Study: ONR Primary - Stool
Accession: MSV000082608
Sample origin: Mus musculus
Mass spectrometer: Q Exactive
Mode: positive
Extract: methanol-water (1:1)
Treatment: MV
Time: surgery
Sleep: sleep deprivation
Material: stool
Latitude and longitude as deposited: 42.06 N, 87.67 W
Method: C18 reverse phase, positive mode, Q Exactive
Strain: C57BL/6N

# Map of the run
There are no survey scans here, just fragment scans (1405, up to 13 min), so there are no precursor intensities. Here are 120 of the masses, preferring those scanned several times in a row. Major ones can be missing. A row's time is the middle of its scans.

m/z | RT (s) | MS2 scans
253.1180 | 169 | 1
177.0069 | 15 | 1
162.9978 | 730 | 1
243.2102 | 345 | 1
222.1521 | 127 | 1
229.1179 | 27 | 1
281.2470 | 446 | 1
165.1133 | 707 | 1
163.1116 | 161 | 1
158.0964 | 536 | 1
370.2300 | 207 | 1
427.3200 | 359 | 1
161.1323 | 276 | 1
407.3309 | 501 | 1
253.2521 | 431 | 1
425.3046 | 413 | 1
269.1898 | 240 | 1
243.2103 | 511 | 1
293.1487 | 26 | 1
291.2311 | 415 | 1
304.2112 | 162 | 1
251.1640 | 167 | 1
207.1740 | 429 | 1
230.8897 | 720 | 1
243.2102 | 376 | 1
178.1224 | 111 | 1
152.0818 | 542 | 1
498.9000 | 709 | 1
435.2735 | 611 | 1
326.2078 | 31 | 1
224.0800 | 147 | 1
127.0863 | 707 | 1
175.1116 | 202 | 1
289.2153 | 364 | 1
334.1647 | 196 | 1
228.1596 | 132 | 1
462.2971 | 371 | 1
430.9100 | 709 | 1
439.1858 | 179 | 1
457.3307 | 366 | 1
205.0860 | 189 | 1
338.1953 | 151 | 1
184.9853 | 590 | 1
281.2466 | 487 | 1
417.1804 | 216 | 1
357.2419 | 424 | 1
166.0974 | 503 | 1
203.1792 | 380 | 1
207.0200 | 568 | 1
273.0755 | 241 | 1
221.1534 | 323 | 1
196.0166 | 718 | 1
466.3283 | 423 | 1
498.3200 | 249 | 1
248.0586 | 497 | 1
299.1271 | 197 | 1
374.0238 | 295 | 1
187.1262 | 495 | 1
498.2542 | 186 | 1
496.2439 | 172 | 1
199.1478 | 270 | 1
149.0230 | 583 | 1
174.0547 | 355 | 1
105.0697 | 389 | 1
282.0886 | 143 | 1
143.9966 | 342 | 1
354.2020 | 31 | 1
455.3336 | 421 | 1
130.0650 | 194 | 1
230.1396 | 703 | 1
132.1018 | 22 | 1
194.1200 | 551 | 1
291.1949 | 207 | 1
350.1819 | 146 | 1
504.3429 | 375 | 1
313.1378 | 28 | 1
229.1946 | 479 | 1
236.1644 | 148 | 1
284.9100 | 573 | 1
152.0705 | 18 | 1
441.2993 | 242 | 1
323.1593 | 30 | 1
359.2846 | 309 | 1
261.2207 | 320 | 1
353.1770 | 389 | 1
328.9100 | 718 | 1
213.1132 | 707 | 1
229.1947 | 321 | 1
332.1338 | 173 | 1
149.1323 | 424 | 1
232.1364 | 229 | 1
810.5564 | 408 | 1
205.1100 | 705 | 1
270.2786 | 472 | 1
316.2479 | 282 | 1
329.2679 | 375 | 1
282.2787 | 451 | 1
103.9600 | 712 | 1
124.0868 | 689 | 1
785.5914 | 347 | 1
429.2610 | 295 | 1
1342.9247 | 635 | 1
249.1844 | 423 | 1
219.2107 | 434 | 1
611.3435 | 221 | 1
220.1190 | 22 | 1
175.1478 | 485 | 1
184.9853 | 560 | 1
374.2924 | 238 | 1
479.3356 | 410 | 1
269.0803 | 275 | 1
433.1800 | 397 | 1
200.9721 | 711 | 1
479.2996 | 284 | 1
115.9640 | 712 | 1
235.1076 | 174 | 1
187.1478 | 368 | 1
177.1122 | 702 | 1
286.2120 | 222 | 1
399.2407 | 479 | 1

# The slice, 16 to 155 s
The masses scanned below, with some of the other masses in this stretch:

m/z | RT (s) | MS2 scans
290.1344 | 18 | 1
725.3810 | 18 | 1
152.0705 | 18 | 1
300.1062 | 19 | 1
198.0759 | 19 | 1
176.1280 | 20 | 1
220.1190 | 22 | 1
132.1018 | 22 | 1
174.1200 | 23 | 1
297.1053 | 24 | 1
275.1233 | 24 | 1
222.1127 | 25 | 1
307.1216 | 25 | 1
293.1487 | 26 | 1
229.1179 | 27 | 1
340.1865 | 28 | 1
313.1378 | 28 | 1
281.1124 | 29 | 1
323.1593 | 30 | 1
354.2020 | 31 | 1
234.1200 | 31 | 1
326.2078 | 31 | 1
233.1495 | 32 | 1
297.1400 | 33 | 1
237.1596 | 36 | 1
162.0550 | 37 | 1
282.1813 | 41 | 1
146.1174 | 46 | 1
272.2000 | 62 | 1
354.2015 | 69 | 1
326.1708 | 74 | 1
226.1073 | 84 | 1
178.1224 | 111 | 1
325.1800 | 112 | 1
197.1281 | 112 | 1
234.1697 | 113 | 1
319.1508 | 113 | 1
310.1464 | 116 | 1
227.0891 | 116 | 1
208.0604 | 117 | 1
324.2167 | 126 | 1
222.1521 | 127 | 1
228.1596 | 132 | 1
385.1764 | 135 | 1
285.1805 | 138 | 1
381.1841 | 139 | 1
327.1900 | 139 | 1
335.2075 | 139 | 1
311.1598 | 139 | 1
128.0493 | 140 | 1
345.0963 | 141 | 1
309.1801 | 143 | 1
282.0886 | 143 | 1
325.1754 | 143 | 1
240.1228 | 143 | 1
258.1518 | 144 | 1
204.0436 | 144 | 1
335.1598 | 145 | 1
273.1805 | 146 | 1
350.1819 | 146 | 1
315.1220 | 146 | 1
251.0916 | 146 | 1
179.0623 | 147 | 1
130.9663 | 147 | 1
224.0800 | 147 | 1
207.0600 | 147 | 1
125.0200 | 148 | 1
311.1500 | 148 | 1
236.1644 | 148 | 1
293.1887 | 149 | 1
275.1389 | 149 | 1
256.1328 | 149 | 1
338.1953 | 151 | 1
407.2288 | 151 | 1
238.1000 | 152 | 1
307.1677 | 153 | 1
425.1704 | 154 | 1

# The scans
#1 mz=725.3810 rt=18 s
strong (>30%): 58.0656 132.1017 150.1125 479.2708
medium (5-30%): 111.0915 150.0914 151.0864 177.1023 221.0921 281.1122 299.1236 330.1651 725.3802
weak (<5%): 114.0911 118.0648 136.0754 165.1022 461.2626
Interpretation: Ranked ion formulas (unconfirmed): C31H57N4O15+ 0.11. Fragments with one fitting formula: 151.0864 C8H11N2O+, 150.1125 C6H16NO3+, 150.0914 C9H12NO+, 132.1017 C6H14NO2+, 111.0915 C6H11N2+, 58.0656 C3H8N+.

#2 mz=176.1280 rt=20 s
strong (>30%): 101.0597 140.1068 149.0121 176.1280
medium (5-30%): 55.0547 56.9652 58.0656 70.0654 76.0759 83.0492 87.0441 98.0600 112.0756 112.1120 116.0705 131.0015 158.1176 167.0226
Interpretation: Ion C8H18NO3+, likely [M+H]+ of C8H17NO3; structure open. (p = 0.94).
Assigned peaks:
  55.0547 C4H7+
  58.0656 C3H8N+
  70.0654 C4H8N+
  76.0759 C3H10NO+
  83.0492 C5H7O+
  87.0441 C4H7O2+ (C4H11NO lost)
  98.0600 C5H8NO+
  101.0597 C5H9O2+ (C3H9NO lost)
  112.0756 C6H10NO+
  112.1120 C7H14N+ (CH2O2 + H2O lost)
  116.0705 C5H10NO2+ (C3H8O lost)
  140.1068 C8H14NO+ (2 H2O lost)
  158.1176 C8H16NO2+ (H2O lost)
  176.1280 C8H18NO3+ precursor
Ranked candidates for C8H17NO3 [M+H]+:
  5-(2-hydroxypropylamino)pentanoic acid, CC(O)CNCCCCC(=O)O (0.28)
  5-(1-hydroxypropan-2-ylamino)pentanoic acid, CC(CO)NCCCCC(=O)O (0.09)
  none of these (0.63)

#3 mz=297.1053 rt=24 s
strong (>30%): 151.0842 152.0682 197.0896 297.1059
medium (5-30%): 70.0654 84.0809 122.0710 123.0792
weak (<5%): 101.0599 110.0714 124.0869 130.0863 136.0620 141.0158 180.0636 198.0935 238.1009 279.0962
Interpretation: Ion C11H18N2NaO6+, likely [M+Na]+ of C11H18N2O6; structure open. (p = 0.94). Class: Carboxylic acids and derivatives.
Assigned peaks:
  70.0654 C4H8N+
  84.0809 C5H10N+
  151.0842 C6H12N2NaO+
  152.0682 C6H11NNaO2+
  180.0636 C7H11NNaO3+
  197.0896 C7H14N2NaO3+
  297.1059 C11H18N2NaO6+ precursor

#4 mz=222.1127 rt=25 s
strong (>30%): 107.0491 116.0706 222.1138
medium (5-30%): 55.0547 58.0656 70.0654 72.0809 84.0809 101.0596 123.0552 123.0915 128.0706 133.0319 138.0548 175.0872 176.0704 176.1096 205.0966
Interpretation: Ion C12H16NO3+, likely [M+H]+ of C12H15NO3; structure open. (p = 0.93).
Assigned peaks:
  55.0547 C4H7+
  58.0656 C3H8N+
  70.0654 C4H8N+
  72.0809 C4H10N+
  84.0809 C5H10N+
  101.0596 C5H9O2+
  107.0491 C7H7O+
  116.0706 C5H10NO2+
  128.0706 C6H10NO2+ (C6H6O lost)
  138.0548 C7H8NO2+ (C5H8O lost)
  176.0704 C10H10NO2+ (C2H6O lost)
  222.1138 C12H16NO3+ precursor

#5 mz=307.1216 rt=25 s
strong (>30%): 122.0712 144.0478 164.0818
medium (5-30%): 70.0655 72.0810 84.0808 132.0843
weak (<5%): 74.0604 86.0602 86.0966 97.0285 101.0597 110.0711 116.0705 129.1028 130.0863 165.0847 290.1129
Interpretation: Ion C14H19N4O2S+, likely [M]+ of C14H19N4O2S; structure open. (p = 0.97).
Assigned peaks:
  70.0655 C4H8N+
  72.0810 C4H10N+
  84.0808 C5H10N+
  110.0711 C5H8N3+
  122.0712 C6H8N3+
  130.0863 C6H12NO2+
  132.0843 C6H14NS+
  144.0478 C6H10NOS+
  164.0818 C8H10N3O+
Ranked candidates for C14H19N4O2S [M]+:
  CC(=O)OCCc1sc[n+](Cc2cnc(C)nc2N)c1C (0.23)
  CC(=O)Nc1nc(C)ncc1C[n+]1csc(CCO)c1C (in silico) (0.13)
  CC(=O)Nc1ccc(C[n+]2csc(CCO)c2C)c(N)n1 (0.04)
  none of these (0.60)

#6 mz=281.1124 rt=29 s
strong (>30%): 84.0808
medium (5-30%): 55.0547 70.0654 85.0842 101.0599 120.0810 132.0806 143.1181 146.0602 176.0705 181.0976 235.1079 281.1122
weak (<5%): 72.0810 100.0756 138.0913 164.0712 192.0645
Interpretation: Tentative composition C13H17N2O5+. This ion alone may not settle the call. (p = 0.81).
Assigned peaks:
  55.0547 C4H7+
  70.0654 C4H8N+
  84.0808 C5H10N+
  101.0599 C5H9O2+
  120.0810 C8H10N+
  132.0806 C9H10N+
  146.0602 C9H8NO+
  176.0705 C10H10NO2+
  181.0976 C9H13N2O2+
  235.1079 C12H15N2O3+ (CH2O2 lost)
  281.1122 C13H17N2O5+ precursor

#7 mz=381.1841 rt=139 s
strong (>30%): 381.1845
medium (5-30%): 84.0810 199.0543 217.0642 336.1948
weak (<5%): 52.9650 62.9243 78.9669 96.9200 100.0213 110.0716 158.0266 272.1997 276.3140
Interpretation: Ranked ion formulas (unconfirmed): C19H29N2O4S+ 0.12. Fragments with one fitting formula: 84.0810 C5H10N+. Often a marker: 84.0810 (lysine or pipecolate immonium); isomers are possible.

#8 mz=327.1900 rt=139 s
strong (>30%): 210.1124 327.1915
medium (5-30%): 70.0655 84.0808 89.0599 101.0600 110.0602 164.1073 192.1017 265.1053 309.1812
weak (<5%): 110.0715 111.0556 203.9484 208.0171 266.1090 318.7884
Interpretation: Tentative composition C16H27N2O5+. A better scan would help confirm this. (p = 0.70).
Assigned peaks:
  70.0655 C4H8N+
  84.0808 C5H10N+
  89.0599 C4H9O2+
  101.0600 C5H9O2+
  110.0602 C6H8NO+
  111.0556 C5H7N2O+
  164.1073 C10H14NO+
  192.1017 C11H14NO2+
  210.1124 C11H16NO3+
  309.1812 C16H25N2O4+ (H2O lost)
  327.1915 C16H27N2O5+ precursor

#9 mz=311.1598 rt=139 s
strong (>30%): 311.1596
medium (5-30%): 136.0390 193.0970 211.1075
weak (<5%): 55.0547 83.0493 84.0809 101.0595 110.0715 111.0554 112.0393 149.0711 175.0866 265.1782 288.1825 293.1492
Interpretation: Tentative composition C15H23N2O5+. A better scan would help confirm this. (p = 0.75).
Assigned peaks:
  55.0547 C4H7+
  83.0493 C5H7O+
  84.0809 C5H10N+
  101.0595 C5H9O2+
  111.0554 C5H7N2O+
  112.0393 C5H6NO2+
  136.0390 C7H6NO2+
  149.0711 C8H9N2O+
  193.0970 C10H13N2O2+
  211.1075 C10H15N2O3+
  293.1492 C15H21N2O4+ (H2O lost)
  311.1596 C15H23N2O5+ precursor

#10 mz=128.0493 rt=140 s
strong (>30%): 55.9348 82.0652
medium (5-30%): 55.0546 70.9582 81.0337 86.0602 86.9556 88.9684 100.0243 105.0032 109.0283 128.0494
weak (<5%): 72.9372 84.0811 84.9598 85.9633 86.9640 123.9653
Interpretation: Ion formula C9H6N+; adduct and structure open. This ion alone may not settle the call. Some main peaks are unassigned, so the spectrum may be mixed.

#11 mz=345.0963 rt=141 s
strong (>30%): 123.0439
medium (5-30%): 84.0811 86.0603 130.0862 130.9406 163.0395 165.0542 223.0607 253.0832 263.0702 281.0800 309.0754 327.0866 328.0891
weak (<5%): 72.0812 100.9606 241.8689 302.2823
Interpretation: Ion C18H17O7+, likely [M+H]+ of C18H16O7; structure open. (p = 0.83).
Assigned peaks:
  123.0439 C7H7O2+
  163.0395 C9H7O3+
  165.0542 C9H9O3+
  223.0607 C11H11O5+
  263.0702 C17H11O3+
  281.0800 C17H13O4+ (CH2O2 + H2O lost)
  309.0754 C18H13O5+ (2 H2O lost)
  327.0866 C18H15O6+ (H2O lost)

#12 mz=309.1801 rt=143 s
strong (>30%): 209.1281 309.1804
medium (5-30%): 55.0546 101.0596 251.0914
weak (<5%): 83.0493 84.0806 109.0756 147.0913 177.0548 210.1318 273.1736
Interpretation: Tentative composition C16H25N2O4+. (p = 0.58).
Assigned peaks:
  55.0546 C4H7+
  83.0493 C5H7O+
  84.0806 C5H10N+
  101.0596 C5H9O2+
  147.0913 C9H11N2+
  177.0548 C10H9O3+
  209.1281 C11H17N2O2+
  309.1804 C16H25N2O4+ precursor

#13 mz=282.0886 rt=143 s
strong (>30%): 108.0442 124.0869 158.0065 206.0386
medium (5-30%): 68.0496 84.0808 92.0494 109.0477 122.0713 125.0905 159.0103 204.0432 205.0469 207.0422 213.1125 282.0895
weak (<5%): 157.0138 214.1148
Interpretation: Fragments with one fitting formula: 124.0869 C6H10N3+, 108.0442 C6H6NO+, 92.0494 C6H6N+, 84.0808 C5H10N+, 68.0496 C4H6N+.

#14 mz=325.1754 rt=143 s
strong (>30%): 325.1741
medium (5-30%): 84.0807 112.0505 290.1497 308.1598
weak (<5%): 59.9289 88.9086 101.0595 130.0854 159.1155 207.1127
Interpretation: Tentative composition C16H25N2O5+. A better scan would help confirm this.

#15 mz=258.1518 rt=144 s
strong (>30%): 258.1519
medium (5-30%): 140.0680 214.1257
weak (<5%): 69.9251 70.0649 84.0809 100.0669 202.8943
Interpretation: Fragments with one fitting formula: 84.0809 C5H10N+, 70.0649 C4H8N+. Often a marker: 84.0809 (lysine or pipecolate immonium), 70.0649 (proline immonium); isomers are possible.

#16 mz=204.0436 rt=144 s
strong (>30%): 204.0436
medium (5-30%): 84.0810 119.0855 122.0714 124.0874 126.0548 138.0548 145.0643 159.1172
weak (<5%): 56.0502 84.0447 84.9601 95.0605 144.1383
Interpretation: Ion C6H10N3O3S+, likely [M+H]+ of C6H9N3O3S; structure open. A better scan would help confirm this. (p = 0.80).
Assigned peaks:
  56.0502 C3H6N+
  84.0447 C4H6NO+
  84.0810 C5H10N+
  95.0605 C5H7N2+
  122.0714 C6H8N3+ (H2O3S lost)
  124.0874 C6H10N3+ (SO3 lost)
  126.0548 C6H8NO2+ (H2N2OS lost)
  204.0436 C6H10N3O3S+ precursor
Ranked candidates for C6H9N3O3S [M+H]+:
  (4-amino-2-methylpyrimidin-5-yl)methanesulfonic acid, Cc1ncc(CS(=O)(=O)O)c(N)n1 (0.05)
  (4,6-dimethylpyrimidin-2-yl)sulfamic acid, Cc1cc(C)nc(NS(=O)(=O)O)n1 (0.05)
  none of these (0.90)

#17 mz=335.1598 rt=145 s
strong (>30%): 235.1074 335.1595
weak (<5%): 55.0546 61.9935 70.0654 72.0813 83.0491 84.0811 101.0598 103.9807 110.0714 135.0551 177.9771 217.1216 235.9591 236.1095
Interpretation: Tentative composition C17H23N2O5+. A better scan would help confirm this. (p = 0.82).
Assigned peaks:
  55.0546 C4H7+
  70.0654 C4H8N+
  83.0491 C5H7O+
  84.0811 C5H10N+
  101.0598 C5H9O2+
  135.0551 C7H7N2O+
  235.1074 C12H15N2O3+
  335.1595 C17H23N2O5+ precursor

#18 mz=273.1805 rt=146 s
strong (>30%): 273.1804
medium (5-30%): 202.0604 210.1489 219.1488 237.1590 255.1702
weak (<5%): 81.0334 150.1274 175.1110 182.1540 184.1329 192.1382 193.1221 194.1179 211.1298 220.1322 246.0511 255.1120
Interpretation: Ion C13H25N2O4+, likely [M+H]+ of C13H24N2O4; structure open. (p = 0.87).
Assigned peaks:
  81.0334 C5H5O+
  150.1274 C10H16N+
  175.1110 C12H15O+
  182.1540 C11H20NO+ (C2H5NO3 lost)
  184.1329 C10H18NO2+ (C3H7NO2 lost)
  192.1382 C12H18NO+
  193.1221 C12H17O2+
  194.1179 C11H16NO2+
  210.1489 C12H20NO2+ (CH5NO2 lost)
  219.1488 C13H19N2O+ (3 H2O lost)
  220.1322 C13H18NO2+ (2 H2O + NH3 lost)
  237.1590 C13H21N2O2+ (2 H2O lost)
  255.1702 C13H23N2O3+ (H2O lost)
  273.1804 C13H25N2O4+ precursor

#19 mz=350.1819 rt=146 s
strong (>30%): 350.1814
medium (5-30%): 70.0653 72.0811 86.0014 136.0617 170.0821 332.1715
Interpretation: Ranked ion formulas (unconfirmed): C16H24N5O4+ 0.75. The first would be C16H23N5O4 as [M+H]+. If C16H24N5O4+: assigned product ions: 332.1715 C16H22N5O3+, 136.0617 C5H6N5+, 72.0811 C4H10N+, 70.0653 C4H8N+. Mass differences fit H2O to 332.1715.

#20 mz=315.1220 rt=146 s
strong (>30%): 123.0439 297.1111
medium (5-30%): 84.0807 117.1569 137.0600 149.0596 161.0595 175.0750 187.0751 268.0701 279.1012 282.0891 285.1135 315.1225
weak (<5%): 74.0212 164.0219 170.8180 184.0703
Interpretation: Mass differences fit H2O to 297.1111. Fragments with one fitting formula: 137.0600 C8H9O2+, 123.0439 C7H7O2+, 84.0807 C5H10N+. Often a marker: 84.0807 (lysine or pipecolate immonium); isomers are possible.

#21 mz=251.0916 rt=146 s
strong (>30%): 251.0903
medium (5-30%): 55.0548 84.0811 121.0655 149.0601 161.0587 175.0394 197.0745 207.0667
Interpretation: Fragments with one fitting formula: 84.0811 C5H10N+, 55.0548 C4H7+. Often a marker: 84.0811 (lysine or pipecolate immonium); isomers are possible.

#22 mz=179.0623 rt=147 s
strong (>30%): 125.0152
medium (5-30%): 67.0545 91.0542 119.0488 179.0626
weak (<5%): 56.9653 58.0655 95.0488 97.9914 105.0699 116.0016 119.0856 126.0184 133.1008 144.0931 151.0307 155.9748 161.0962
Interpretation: Tentative composition C11H12Cl+. A better scan would help confirm this. (p = 0.68).
Assigned peaks:
  67.0545 C5H7+
  91.0542 C7H7+ (C4H5Cl lost)
  119.0856 C9H11+ (C2HCl lost)
  125.0152 C7H6Cl+ (C4H6 lost)
  179.0626 C11H12Cl+ precursor

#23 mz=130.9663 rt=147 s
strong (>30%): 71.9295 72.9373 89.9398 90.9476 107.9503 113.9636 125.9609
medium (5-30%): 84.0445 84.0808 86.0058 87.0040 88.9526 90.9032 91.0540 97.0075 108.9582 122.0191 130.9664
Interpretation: Likely inorganic or metal-containing ion. (p = 0.80)

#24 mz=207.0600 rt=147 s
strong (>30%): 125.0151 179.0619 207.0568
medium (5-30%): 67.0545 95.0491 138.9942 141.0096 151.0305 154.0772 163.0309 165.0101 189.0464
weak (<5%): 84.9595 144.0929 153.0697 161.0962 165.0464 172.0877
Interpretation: Fragments with one fitting formula: 95.0491 C6H7O+, 67.0545 C5H7+.

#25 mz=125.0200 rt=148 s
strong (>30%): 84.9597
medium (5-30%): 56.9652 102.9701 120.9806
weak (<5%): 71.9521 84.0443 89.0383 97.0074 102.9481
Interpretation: Likely inorganic or metal-containing ion. (p = 0.80)

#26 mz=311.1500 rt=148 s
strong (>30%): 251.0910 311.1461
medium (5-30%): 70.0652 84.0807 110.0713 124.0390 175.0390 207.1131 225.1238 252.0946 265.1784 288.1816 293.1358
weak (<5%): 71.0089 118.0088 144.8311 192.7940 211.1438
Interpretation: Fragments with one fitting formula: 124.0390 C6H6NO2+, 110.0713 C5H8N3+, 84.0807 C5H10N+, 70.0652 C4H8N+.

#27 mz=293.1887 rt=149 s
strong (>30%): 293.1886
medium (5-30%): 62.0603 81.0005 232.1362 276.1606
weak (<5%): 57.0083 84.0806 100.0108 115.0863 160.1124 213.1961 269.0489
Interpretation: Tentative composition C13H29N2O3S+. (p = 0.76).
Assigned peaks:
  62.0603 C2H8NO+
  81.0005 CH5O2S+
  84.0806 C5H10N+
  115.0863 C5H11N2O+
  160.1124 C11H14N+
  213.1961 C12H25N2O+ (CH4O2S lost)
  232.1362 C11H22NO2S+ (C2H7NO lost)
  293.1886 C13H29N2O3S+ precursor

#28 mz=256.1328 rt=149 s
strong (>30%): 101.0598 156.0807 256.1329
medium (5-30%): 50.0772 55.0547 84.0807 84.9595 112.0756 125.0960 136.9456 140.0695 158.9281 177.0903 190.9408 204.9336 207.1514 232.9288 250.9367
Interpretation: Ion C16H18NO2+, likely [M]+ of C16H18NO2; structure open. A better scan would help confirm this. (p = 0.86).
Assigned peaks:
  55.0547 C4H7+
  84.0807 C5H10N+
  101.0598 C5H9O2+
  112.0756 C6H10NO+
  125.0960 C8H13O+
  156.0807 C11H10N+
  177.0903 C11H13O2+ (C5H5N lost)
  256.1329 C16H18NO2+ precursor
Ranked candidates for C16H18NO2 [M]+:
  O=C(O)CCCC[n+]1ccc(-c2ccccc2)cc1 (in silico) (0.16)
  none of these (0.84)

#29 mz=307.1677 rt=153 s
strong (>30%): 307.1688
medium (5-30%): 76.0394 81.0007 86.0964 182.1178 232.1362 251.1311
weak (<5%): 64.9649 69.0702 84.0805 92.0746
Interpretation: Ranked ion formulas (unconfirmed): C13H27N2O4S+ 0.17. Mass differences fit C2H5NO2 to 232.1362. Fragments with one fitting formula: 86.0964 C5H12N+, 84.0805 C5H10N+, 76.0394 C2H6NO2+, 69.0702 C5H9+. Often a marker: 86.0964 (leucine or isoleucine immonium), 84.0805 (lysine or pipecolate immonium); isomers are possible.

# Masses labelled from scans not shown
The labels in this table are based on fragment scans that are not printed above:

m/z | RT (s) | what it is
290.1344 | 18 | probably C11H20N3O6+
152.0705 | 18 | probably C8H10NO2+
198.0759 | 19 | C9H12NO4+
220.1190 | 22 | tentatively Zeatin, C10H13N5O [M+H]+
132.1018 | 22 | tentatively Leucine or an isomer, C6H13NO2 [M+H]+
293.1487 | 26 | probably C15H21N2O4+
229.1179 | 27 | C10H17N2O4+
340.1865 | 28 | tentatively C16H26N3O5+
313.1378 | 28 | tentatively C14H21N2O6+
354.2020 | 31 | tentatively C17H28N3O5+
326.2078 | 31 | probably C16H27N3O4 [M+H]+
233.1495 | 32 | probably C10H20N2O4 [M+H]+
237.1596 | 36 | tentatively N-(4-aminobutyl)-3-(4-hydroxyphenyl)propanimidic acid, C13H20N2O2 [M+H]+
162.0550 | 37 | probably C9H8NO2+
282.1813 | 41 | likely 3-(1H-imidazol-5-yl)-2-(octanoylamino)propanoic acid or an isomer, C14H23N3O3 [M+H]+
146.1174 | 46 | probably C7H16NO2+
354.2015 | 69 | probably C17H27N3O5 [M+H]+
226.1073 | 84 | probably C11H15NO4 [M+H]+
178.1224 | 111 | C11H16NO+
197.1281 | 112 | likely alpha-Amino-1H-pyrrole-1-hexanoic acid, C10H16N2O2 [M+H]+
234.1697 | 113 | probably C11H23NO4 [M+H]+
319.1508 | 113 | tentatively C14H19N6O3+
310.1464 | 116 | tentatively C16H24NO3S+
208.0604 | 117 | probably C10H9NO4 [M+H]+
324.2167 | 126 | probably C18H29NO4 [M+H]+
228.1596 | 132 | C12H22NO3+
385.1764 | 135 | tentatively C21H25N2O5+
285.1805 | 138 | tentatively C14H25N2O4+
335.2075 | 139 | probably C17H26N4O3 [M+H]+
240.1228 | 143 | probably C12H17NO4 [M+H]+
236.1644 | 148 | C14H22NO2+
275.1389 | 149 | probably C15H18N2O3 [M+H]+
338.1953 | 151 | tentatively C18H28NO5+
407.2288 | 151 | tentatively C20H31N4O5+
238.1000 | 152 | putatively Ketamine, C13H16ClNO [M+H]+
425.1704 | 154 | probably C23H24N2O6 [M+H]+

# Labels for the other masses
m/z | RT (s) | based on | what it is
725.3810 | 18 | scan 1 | unassigned
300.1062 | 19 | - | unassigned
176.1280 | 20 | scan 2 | probably C8H17NO3 [M+H]+
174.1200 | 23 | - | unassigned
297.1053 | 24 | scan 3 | probably C11H18N2O6 [M+Na]+
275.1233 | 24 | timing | probably [M+H]+ of the molecule that gives 297.1053 (C11H18N2O6)
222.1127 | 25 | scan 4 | probably C12H15NO3 [M+H]+
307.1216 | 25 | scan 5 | probably C14H19N4O2S [M]+
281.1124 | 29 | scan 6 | tentatively C13H17N2O5+
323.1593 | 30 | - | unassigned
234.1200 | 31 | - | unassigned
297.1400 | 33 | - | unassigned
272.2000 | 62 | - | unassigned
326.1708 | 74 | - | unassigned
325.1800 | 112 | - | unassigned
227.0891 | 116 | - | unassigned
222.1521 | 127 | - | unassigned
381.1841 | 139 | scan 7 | unassigned
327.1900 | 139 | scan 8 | tentatively C16H27N2O5+
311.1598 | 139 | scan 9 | tentatively C15H23N2O5+
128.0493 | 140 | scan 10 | probably C9H6N+ (the spectrum may be mixed)
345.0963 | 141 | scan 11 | probably C18H16O7 [M+H]+
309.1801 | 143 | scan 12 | tentatively C16H25N2O4+
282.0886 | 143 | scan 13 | unassigned
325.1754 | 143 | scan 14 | tentatively C16H25N2O5+
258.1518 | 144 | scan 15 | unassigned
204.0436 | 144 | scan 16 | probably C6H9N3O3S [M+H]+
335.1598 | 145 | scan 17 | tentatively C17H23N2O5+
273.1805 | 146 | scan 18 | probably C13H24N2O4 [M+H]+
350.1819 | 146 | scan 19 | unassigned
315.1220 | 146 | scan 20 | unassigned
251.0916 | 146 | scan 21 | unassigned
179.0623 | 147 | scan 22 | tentatively C11H12Cl+
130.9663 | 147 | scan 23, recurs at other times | probably an inorganic or metal-containing ion (perhaps background, or a peak's tail)
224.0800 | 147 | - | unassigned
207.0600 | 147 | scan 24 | unassigned
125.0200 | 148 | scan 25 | probably an inorganic or metal-containing ion
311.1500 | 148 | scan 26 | unassigned
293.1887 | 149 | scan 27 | tentatively C13H29N2O3S+
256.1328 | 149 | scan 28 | probably C16H18NO2 [M]+
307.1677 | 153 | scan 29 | unassigned

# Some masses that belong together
- At 24 s, 2 masses probably come from one molecule, C11H18N2O6: 297.1053 [M+Na]+ and 275.1233 [M+H]+.